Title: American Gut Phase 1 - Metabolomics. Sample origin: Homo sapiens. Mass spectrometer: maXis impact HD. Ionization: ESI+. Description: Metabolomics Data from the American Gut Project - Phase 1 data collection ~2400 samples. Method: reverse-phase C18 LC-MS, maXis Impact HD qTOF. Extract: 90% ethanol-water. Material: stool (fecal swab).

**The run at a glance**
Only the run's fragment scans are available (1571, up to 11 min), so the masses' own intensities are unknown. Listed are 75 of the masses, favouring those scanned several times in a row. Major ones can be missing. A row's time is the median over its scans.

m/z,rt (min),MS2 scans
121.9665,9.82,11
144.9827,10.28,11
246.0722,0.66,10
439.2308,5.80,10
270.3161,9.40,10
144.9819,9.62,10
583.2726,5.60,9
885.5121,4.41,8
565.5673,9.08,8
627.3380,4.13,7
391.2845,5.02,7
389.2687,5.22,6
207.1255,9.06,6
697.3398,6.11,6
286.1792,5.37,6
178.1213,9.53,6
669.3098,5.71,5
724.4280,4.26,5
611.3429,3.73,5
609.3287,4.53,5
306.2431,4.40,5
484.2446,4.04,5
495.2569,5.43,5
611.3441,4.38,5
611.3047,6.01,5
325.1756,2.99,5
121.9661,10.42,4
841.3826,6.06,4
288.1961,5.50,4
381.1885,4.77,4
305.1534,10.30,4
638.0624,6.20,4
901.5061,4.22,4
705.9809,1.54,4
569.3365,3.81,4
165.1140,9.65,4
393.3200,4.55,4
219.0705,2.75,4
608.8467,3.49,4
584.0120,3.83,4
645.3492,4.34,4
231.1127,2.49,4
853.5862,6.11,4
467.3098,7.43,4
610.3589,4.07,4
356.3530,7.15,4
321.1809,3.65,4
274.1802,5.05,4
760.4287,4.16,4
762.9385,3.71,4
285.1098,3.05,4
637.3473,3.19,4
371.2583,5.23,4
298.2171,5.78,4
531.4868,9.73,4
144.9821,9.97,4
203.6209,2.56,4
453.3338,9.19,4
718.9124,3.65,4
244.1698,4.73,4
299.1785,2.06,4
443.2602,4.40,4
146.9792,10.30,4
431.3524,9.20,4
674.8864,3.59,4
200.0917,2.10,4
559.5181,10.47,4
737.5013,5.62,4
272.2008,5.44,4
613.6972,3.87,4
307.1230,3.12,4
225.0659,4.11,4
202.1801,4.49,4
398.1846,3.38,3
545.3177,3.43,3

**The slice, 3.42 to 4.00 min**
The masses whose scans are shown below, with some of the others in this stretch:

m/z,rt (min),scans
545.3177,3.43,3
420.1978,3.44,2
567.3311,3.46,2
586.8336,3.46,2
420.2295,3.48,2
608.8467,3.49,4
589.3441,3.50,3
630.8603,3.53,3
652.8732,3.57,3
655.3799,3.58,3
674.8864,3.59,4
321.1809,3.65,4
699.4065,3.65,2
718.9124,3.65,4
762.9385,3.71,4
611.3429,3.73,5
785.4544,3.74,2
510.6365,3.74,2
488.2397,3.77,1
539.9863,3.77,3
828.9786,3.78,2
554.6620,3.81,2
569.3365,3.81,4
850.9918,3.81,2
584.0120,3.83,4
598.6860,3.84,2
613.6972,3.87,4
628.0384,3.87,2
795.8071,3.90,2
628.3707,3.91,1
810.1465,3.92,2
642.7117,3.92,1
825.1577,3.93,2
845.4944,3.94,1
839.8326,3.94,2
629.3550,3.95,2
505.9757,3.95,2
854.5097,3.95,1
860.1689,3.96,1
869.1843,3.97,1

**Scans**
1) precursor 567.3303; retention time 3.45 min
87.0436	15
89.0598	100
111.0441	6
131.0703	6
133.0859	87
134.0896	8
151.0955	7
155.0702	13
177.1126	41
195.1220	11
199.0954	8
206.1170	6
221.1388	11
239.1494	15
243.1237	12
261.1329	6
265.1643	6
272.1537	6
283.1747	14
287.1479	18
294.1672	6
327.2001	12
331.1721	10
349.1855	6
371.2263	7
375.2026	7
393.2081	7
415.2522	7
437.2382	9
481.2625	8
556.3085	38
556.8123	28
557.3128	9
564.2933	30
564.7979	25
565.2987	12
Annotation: Small ions: 155.0702 C8H11O3+, 131.0703 C6H11O3+, 111.0441 C6H7O2+, 89.0598 C4H9O2+, 87.0436 C4H7O2+. Candidate ion formulas, none certain: C27H52O10P+, score 0.09.

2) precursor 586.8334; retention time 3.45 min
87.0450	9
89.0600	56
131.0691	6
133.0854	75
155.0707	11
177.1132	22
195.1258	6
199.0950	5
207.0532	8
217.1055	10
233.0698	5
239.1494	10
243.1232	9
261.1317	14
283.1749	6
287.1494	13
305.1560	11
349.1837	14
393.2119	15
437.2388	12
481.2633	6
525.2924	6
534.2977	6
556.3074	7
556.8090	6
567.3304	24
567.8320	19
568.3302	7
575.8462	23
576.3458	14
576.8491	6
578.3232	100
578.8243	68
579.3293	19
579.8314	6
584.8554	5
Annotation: Small ions: 155.0707 C8H11O3+, 89.0600 C4H9O2+.

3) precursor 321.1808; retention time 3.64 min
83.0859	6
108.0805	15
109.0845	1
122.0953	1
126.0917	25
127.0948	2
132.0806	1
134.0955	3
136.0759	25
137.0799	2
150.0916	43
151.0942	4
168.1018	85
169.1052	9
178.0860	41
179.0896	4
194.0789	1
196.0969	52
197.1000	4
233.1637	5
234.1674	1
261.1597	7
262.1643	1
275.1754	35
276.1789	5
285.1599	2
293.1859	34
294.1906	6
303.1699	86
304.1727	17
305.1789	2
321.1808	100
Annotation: Likely formula C17H24N2O4 ([M+H]+, ion C17H25N2O4+). (p = 0.91).
Annotated peaks: 83.0859 C6H11+; 108.0805 C7H10N+; 126.0917 C7H12NO+; 136.0759 C8H10NO+; 150.0916 C9H12NO+; 168.1018 C9H14NO2+; 178.0860 C10H12NO2+; 196.0969 C10H14NO3+; 233.1637 C14H21N2O+ (C3H4O3 lost); 261.1597 C15H21N2O2+ (C2H4O2 lost); 275.1754 C16H23N2O2+ (CH2O2 lost); 293.1859 C16H25N2O3+ (CO lost); 303.1699 C17H23N2O3+ (H2O lost); 321.1808 C17H25N2O4+ (precursor)

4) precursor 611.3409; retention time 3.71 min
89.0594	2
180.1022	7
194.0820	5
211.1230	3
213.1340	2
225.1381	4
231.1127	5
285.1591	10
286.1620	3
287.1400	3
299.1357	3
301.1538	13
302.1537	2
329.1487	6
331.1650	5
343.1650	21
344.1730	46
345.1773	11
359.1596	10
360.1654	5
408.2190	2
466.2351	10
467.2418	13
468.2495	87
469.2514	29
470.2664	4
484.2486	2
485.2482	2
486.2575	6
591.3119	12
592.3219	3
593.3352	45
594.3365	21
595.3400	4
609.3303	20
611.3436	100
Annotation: Likely formula C33H46N4O7 ([M+H]+, ion C33H47N4O7+). (p = 0.95). Likely class: Tetrapyrroles and derivatives.
Chance of each structure for C33H46N4O7 [M+H]+: CCC1C(C=C2NC(Cc3[nH]c(CC4NC(=O)C(C(C)O)=C4C)c(C)c3CCC(=O)O)=C(CCC(=O)O)C2C)NC(=O)C1C (0.06); CC=C1C(O)NC(Cc2[nH]c(C=c3[nH]c(=C(O)C4NC(=O)C(C)C4CC)c(C)c3CCC(=O)O)c(CCC(=O)O)c2C)C1C (0.06); other (0.88)
Annotated peaks: 180.1022 C10H14NO2+; 194.0820 C10H12NO3+; 225.1381 C15H17N2+; 231.1127 C13H15N2O2+; 285.1591 C17H21N2O2+; 301.1538 C17H21N2O3+; 329.1487 C18H21N2O4+; 331.1650 C18H23N2O4+; 343.1650 C19H23N2O4+; 359.1596 C19H23N2O5+; 467.2418 C28H35O6+; 486.2575 C26H36N3O6+; 593.3352 C33H45N4O6+ (H2O lost); 611.3436 C33H47N4O7+ (precursor)

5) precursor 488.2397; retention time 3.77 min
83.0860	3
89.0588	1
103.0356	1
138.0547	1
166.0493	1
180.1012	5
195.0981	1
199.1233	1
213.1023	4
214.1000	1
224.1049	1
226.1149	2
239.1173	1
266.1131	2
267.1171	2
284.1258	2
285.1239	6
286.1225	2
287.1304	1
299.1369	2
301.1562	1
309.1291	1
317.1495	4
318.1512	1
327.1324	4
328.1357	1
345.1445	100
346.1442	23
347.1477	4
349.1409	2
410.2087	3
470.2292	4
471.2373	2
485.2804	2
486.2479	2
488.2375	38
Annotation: Composition C25H34N3O7+; not identified further. (p = 0.96).
Annotated peaks: 180.1012 C10H14NO2+; 285.1239 C16H17N2O3+; 317.1495 C17H21N2O4+; 345.1445 C18H21N2O5+; 346.1442 C22H20NO3+; 488.2375 C25H34N3O7+ (precursor)

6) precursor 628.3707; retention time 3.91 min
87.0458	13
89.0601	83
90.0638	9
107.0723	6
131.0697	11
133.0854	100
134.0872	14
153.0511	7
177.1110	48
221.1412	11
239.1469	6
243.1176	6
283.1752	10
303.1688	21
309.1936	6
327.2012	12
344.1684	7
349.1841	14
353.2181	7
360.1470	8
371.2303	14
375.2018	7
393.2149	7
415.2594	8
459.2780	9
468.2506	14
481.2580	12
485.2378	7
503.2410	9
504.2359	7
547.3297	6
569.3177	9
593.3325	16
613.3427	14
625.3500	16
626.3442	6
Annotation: Likely formula C32H53NO11 ([M+H]+, ion C32H54NO11+). (p = 0.86). Likely class: Steroids and steroid derivatives. A better scan would help confirm this.
Chance of each structure for C32H53NO11 [M+H]+: CC(CCC(=O)NCC(=O)O)C1CCC2C3C(O)CC4CC(OC5OC(CO)C(O)C(O)C5O)CCC4(C)C3CC(O)C12C (in silico) (0.07); CC(CCC(=O)NCC(=O)O)C1CCC2C3C(O)CC4CC(O)CCC4(C)C3CC(OC3OC(CO)C(O)C(O)C3O)C12C (in silico) (0.03); other (0.90)
Annotated peaks: 89.0601 C4H9O2+; 131.0697 C6H11O3+; 177.1110 C8H17O4+; 221.1412 C13H19NO2+•; 243.1176 C19H15+; 283.1752 C12H27O7+; 327.2012 C14H31O8+; 344.1684 C16H26NO7+; 349.1841 C16H29O8+; 353.2181 C16H33O8+; 371.2303 C19H33NO6+•; 375.2018 C18H31O8+; 459.2780 C20H43O11+; 481.2580 C29H37O6+; 485.2378 C24H37O10+; 593.3325 C32H49O10+ (H2O + NH3 lost); 613.3427 C31H51NO11+•

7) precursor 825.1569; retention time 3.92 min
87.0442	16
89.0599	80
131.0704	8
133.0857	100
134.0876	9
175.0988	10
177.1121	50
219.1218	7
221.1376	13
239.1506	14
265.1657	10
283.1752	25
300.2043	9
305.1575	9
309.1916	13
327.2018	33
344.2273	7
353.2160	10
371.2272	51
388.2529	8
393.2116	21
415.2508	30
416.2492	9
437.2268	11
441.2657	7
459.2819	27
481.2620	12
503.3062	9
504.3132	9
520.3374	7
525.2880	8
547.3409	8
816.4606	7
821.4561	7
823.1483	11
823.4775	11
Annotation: Small ions: 131.0704 C6H11O3+, 89.0599 C4H9O2+, 87.0442 C4H7O2+.

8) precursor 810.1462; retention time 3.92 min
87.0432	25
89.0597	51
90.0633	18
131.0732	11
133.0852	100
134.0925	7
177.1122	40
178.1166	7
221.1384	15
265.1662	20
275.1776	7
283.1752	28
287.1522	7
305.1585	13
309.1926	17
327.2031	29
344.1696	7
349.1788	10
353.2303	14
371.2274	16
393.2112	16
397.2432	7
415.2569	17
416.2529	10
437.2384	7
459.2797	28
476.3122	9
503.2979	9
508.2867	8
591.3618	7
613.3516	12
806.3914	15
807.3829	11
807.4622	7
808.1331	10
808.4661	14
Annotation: Small ions: 89.0597 C4H9O2+, 87.0432 C4H7O2+.

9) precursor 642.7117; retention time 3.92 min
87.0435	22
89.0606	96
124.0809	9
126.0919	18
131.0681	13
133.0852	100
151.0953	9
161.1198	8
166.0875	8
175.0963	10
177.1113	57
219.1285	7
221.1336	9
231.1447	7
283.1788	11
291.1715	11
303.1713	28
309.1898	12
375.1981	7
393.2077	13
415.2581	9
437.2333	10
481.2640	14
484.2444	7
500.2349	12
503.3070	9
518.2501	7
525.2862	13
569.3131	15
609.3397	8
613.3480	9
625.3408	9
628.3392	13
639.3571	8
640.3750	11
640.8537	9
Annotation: Small ions: 126.0919 C7H12NO+, 87.0435 C4H7O2+.

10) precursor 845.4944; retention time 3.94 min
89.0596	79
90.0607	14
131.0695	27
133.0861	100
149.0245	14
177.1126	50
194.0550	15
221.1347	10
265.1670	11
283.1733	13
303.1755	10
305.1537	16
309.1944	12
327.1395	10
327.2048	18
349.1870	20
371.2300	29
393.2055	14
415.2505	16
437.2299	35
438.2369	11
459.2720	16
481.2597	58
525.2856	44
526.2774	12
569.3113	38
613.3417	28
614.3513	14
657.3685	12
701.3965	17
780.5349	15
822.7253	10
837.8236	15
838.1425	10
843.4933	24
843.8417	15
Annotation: Small ions: 89.0596 C4H9O2+.

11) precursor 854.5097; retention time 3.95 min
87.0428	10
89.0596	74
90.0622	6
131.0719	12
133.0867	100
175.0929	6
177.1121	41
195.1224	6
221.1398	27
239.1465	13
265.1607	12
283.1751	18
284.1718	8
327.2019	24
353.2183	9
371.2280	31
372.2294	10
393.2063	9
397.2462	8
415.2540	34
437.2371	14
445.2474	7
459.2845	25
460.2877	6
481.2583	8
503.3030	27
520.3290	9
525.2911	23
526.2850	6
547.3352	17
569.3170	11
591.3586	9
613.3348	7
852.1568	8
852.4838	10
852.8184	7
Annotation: Small ions: 89.0596 C4H9O2+.

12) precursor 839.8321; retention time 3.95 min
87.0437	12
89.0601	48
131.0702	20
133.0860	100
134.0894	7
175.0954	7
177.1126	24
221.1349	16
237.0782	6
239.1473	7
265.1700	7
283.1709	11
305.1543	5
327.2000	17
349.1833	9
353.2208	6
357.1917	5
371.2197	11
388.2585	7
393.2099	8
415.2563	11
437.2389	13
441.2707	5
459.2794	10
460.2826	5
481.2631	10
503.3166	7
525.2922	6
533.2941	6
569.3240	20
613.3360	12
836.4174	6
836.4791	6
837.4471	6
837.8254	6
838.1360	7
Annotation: Small ions: 131.0702 C6H11O3+, 89.0601 C4H9O2+, 87.0437 C4H7O2+.

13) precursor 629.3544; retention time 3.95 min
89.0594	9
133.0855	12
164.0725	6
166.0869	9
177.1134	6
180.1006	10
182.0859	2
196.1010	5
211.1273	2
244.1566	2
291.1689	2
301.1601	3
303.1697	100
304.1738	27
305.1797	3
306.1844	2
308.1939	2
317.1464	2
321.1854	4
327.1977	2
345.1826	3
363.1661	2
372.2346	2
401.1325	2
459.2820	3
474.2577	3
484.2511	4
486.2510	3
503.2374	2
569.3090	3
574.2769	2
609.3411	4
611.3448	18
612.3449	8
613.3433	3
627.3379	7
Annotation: Precursor loses H2O to 611.3448. Small ions: 166.0869 C9H12NO2+, 89.0594 C4H9O2+. Candidate ion formulas, none certain: C33H49N4O8+, score 0.15.

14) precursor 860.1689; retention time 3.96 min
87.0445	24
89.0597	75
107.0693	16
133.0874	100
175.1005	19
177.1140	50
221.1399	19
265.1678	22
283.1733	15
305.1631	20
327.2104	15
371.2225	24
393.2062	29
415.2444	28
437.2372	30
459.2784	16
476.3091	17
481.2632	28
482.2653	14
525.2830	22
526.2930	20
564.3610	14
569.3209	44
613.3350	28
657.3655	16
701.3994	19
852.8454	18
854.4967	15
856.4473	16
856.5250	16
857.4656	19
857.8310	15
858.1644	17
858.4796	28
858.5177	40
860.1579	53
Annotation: Small ions: 107.0693 C4H11O3+, 89.0597 C4H9O2+, 87.0445 C4H7O2+.

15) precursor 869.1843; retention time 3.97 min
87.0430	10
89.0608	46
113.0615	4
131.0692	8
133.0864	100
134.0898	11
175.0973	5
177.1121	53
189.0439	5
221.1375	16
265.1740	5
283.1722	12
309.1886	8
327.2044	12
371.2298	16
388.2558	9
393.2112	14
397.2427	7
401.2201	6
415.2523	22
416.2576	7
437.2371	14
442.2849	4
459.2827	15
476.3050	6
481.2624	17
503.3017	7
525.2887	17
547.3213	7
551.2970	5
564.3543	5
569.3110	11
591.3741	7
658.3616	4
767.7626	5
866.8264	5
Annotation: Small ions: 87.0430 C4H7O2+.

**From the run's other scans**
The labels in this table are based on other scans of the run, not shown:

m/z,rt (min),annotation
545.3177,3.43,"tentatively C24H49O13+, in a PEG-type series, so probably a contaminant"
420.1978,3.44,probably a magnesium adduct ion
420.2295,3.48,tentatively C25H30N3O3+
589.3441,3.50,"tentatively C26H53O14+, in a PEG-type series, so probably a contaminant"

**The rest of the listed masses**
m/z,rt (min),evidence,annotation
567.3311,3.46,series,"probably a PEG-type polymer or detergent, in a series 44.026 Da apart in neutral mass"
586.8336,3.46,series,"probably a PEG-type polymer or detergent, in a series 44.026 Da apart in neutral mass"
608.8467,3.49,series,"probably a PEG-type polymer or detergent, in a series 44.026 Da apart in neutral mass"
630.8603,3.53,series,"probably a PEG-type polymer or detergent, in a series 44.026 Da apart in neutral mass"
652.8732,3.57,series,"probably a PEG-type polymer or detergent, in a series 44.026 Da apart in neutral mass"
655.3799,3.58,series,"probably a PEG-type polymer or detergent, in a series 44.026 Da apart in neutral mass"
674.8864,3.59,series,"probably a PEG-type polymer or detergent, in a series 44.026 Da apart in neutral mass"
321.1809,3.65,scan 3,probably C17H24N2O4 [M+H]+
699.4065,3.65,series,"probably a PEG-type polymer or detergent, in a series 44.026 Da apart in neutral mass"
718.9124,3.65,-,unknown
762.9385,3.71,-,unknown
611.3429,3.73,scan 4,probably C33H46N4O7 [M+H]+
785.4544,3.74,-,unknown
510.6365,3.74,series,"probably a PEG-type polymer or detergent, in a series 44.026 Da apart in neutral mass"
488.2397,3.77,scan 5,C25H34N3O7+
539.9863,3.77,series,"probably a PEG-type polymer or detergent, in a series 44.026 Da apart in neutral mass"
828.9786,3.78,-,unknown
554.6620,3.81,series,"probably a PEG-type polymer or detergent, in a series 44.026 Da apart in neutral mass"
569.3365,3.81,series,"probably a PEG-type polymer or detergent, in a series 44.026 Da apart in neutral mass"
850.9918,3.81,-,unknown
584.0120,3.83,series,"probably a PEG-type polymer or detergent, in a series 44.026 Da apart in neutral mass"
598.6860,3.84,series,"probably a PEG-type polymer or detergent, in a series 44.026 Da apart in neutral mass"
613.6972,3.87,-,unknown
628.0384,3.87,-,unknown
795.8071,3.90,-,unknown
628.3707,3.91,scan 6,probably C32H53NO11 [M+H]+
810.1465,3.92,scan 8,unknown
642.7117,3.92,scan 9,unknown
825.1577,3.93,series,"probably a PEG-type polymer or detergent, in a series 44.026 Da apart in neutral mass"
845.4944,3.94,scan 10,unknown
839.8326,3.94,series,"probably a PEG-type polymer or detergent, in a series 44.026 Da apart in neutral mass"
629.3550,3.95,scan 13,unknown
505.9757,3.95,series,"probably a PEG-type polymer or detergent, in a series 44.026 Da apart in neutral mass"
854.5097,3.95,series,"probably a PEG-type polymer or detergent, in a series 44.026 Da apart in neutral mass"
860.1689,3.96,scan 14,unknown
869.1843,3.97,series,"probably a PEG-type polymer or detergent, in a series 44.026 Da apart in neutral mass"